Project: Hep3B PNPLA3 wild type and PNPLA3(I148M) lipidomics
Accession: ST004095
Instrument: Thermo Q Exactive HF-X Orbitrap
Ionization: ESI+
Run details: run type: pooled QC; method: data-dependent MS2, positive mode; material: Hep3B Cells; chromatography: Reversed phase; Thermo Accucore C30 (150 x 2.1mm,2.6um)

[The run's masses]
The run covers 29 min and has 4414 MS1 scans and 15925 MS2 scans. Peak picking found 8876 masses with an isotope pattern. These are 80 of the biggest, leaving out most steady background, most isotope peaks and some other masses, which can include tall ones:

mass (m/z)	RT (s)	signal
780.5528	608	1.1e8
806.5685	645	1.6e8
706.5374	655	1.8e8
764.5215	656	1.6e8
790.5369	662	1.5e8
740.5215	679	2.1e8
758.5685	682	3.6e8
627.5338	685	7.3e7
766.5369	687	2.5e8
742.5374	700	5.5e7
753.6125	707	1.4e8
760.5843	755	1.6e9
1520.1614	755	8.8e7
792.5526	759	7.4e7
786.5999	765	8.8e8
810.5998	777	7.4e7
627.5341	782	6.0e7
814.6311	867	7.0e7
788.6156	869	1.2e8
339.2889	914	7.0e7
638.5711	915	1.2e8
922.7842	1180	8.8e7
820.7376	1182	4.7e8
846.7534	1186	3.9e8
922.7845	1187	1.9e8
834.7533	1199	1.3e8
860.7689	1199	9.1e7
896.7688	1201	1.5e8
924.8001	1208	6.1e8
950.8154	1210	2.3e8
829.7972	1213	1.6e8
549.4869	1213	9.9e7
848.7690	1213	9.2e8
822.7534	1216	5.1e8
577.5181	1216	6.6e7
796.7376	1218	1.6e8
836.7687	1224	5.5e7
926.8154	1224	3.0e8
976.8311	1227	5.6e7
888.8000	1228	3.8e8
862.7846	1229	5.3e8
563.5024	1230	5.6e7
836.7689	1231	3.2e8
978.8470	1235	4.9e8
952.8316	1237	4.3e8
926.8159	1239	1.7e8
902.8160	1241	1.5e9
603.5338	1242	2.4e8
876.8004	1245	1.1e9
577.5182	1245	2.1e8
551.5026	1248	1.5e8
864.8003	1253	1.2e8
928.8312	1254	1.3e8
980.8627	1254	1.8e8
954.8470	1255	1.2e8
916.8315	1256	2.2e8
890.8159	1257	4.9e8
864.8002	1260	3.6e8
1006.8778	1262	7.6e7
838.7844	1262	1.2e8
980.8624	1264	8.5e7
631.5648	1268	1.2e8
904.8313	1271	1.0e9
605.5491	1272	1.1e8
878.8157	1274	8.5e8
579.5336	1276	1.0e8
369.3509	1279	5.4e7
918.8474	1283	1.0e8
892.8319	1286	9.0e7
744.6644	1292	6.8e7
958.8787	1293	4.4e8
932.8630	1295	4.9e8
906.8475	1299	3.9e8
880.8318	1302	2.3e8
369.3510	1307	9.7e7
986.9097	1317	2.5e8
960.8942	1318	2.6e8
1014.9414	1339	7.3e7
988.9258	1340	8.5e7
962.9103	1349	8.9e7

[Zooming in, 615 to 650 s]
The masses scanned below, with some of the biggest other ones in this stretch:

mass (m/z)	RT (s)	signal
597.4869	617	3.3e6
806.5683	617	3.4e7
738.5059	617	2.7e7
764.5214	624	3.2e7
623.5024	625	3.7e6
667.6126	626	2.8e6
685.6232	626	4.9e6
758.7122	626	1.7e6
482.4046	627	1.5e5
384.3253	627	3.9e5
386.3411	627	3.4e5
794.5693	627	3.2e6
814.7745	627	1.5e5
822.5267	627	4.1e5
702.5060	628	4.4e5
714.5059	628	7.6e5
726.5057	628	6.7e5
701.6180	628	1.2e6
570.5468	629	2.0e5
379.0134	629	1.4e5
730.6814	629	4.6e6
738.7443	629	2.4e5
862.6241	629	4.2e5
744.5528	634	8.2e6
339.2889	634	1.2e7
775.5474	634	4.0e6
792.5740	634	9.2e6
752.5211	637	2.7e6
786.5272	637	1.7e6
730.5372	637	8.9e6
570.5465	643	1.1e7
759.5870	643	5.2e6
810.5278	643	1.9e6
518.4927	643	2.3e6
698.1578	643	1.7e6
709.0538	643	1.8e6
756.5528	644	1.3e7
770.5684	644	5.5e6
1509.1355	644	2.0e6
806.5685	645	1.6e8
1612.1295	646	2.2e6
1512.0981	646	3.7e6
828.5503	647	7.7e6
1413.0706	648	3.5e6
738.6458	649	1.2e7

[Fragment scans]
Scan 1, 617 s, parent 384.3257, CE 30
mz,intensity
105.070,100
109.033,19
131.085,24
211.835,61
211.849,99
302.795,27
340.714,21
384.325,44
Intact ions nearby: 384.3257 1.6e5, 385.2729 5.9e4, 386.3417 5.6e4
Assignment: The ion is C26H42NO+. This scan alone may not settle the call. Much of the strong signal is not assigned to this ion.

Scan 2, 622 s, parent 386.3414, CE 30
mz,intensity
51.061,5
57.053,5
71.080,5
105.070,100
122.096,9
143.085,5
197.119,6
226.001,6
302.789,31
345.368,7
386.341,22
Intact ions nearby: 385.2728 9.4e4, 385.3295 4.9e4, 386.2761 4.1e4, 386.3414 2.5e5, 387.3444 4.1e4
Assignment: Tentative composition C26H44NO+. (p = 0.75).
Assigned peaks: 386.341: precursor; 143.085: C11H11+; 122.096: C8H12N+; 105.070: C8H9+

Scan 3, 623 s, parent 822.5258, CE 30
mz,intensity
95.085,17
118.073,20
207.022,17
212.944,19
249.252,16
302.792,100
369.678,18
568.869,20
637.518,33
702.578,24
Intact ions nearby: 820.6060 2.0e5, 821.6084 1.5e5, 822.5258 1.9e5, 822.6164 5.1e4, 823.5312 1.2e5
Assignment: phosphatidylserine; PS 39:6; C45H76NO10P; [M+H]+.
Assigned peaks: 212.944: C3H2O9P+; 207.022: C10H8O3P+; 95.085: C7H11+

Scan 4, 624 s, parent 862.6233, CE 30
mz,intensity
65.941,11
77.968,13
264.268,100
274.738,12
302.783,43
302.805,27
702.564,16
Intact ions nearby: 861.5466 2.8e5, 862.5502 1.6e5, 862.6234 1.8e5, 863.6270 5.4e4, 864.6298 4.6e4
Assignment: Tentative composition C46H88NO13+.

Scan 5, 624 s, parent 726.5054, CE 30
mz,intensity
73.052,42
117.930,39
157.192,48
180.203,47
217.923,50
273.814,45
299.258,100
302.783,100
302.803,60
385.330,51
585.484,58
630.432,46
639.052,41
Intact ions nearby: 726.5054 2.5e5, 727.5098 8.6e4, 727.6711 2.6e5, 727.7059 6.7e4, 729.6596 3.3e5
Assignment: The ion is C38H74NNaO8P+. Another ion of the same compound would help confirm this. Much of the strong signal is not assigned to this ion.

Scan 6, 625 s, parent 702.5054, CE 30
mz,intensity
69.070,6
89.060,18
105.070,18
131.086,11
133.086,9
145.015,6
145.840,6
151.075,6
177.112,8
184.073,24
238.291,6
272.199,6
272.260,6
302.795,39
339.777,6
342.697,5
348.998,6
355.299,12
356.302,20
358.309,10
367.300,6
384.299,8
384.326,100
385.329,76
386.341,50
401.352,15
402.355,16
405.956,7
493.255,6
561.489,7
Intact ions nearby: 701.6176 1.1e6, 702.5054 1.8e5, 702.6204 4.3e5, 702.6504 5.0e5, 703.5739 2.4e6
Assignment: No formula scored well. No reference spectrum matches. The spectrum may be mixed.

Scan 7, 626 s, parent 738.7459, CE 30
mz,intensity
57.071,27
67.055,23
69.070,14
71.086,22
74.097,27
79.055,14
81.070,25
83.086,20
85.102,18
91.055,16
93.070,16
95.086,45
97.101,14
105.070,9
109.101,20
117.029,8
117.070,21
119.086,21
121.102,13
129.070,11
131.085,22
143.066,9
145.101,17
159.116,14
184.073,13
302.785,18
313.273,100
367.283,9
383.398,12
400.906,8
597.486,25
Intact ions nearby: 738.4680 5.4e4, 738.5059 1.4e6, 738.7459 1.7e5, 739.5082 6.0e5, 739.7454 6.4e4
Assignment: No formula scored well. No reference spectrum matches. The spectrum may be mixed.

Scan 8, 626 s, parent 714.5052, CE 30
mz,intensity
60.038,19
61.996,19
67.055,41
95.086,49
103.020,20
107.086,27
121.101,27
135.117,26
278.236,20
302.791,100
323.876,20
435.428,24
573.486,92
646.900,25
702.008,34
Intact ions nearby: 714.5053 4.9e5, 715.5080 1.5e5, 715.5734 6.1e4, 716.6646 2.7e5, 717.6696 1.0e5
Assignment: The ion is C37H74NNaO8P+. Another ion of the same compound would help confirm this.

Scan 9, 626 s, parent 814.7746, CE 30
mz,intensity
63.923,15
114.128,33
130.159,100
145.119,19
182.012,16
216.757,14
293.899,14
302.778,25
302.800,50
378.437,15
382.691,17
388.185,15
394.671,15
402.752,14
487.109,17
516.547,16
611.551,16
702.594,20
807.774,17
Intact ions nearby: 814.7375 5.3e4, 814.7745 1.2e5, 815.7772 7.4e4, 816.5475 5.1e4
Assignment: No formula scored well. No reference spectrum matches.

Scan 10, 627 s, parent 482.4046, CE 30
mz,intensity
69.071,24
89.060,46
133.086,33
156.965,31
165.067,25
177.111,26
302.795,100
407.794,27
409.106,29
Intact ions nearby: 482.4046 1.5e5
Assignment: Tentative composition C25H56NO7+. This spectrum alone may not be enough to confirm it. Much of the strong signal is not assigned to this ion.

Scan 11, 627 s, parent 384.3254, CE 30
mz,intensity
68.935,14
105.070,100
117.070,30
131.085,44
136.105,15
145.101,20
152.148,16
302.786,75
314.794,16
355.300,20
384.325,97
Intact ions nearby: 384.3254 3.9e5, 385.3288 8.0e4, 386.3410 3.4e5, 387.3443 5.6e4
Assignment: No formula scored well. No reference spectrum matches.

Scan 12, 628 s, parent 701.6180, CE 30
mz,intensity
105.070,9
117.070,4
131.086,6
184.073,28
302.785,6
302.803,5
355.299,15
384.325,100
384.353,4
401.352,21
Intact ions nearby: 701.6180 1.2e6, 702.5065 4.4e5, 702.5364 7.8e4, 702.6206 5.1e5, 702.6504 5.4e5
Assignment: Tentative composition C44H81N2O4+. (p = 0.67).
Assigned peaks: 131.086: C10H11+; 117.070: C9H9+; 105.070: C8H9+
Possible structures for C44H80N2O4 [M+H]+ (probability): 0.49 CCCCCCC(O)CCCCCCCCCCC(=O)NCc1cccc(CNC(=O)CCCCCCCCCCC(O)CCCCCC)c1; 0.51 not listed

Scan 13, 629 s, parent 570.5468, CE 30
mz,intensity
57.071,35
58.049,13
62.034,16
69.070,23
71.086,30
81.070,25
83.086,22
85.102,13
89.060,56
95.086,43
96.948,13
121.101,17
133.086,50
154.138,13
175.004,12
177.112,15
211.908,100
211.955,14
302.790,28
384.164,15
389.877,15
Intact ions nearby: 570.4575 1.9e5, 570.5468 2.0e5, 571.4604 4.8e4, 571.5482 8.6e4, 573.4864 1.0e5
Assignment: No formula scored well. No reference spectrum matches.

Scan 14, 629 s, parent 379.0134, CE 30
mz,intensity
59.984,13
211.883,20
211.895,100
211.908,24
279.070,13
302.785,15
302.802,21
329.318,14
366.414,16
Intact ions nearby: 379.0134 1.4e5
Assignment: Likely inorganic or metal-containing ion. (p = 0.65)

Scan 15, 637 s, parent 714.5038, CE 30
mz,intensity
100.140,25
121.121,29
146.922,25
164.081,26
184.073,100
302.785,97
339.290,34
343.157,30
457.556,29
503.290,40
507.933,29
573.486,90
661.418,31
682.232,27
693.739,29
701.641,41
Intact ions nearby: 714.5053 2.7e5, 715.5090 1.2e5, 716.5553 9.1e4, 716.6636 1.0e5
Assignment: Tentative composition C39H73NO8P+. This scan alone may not settle the call. Much of the strong signal is not assigned to this ion.

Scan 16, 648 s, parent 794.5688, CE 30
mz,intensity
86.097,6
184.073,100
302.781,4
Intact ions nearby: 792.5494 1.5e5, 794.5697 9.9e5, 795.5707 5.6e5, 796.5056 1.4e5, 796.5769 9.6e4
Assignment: The ion is C45H81NO8P+. (p = 1.00). Class: Glycerophospholipids.
Assigned peaks: 184.073: C5H15NO4P+; 86.097: C5H12N+

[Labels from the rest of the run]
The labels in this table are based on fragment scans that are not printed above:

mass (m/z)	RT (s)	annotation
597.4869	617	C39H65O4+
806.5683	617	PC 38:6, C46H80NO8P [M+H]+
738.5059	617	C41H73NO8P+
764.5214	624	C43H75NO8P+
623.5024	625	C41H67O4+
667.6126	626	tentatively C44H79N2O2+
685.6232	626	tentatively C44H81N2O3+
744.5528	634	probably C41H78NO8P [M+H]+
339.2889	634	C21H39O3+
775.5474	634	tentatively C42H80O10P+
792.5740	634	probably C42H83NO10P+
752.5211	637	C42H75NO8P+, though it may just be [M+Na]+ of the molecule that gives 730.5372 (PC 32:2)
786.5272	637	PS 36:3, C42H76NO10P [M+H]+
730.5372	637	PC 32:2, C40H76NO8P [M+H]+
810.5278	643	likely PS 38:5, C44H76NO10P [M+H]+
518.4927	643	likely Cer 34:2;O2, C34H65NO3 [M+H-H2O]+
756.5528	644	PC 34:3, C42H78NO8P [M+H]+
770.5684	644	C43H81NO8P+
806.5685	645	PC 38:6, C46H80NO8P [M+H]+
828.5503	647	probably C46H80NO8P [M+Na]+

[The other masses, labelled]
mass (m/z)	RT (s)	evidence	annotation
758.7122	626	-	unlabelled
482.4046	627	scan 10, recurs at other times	tentatively C25H56NO7+ (the spectrum may be mixed) (perhaps background, or a peak's tail)
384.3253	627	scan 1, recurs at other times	probably C26H42NO+ (the spectrum may be mixed) (perhaps background, or a peak's tail)
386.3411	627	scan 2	tentatively C26H44NO+
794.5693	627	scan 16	C45H81NO8P+
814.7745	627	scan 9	unlabelled
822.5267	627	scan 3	PS 39:6, C45H76NO10P [M+H]+
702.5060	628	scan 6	unlabelled
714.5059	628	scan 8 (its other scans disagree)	probably C37H74NNaO8P+
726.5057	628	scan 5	probably C38H74NNaO8P+ (the spectrum may be mixed)
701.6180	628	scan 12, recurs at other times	tentatively C44H81N2O4+ (perhaps background, or a peak's tail)
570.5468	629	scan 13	unlabelled
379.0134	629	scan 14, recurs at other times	probably an inorganic or metal-containing ion (perhaps background, or a peak's tail)
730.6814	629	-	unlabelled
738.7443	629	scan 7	unlabelled
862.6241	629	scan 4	tentatively C46H88NO13+
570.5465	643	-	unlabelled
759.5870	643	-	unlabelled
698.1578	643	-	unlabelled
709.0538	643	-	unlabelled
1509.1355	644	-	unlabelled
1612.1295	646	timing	probably [2M+H]+ of the molecule that gives 806.5685 (PC 38:6)
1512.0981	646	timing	probably [2M+H]+ of the molecule that gives 756.5528 (PC 34:3)
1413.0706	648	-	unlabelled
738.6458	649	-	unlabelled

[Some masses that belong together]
- At 644 s, 2 masses probably come from one molecule, PC 34:3 (C42H78NO8P): 756.5528 [M+H]+ and 1512.0981 [2M+H]+.
- At 645 s, 2 masses probably come from one molecule, PC 38:6 (C46H80NO8P): 806.5685 [M+H]+ and 1612.1295 [2M+H]+.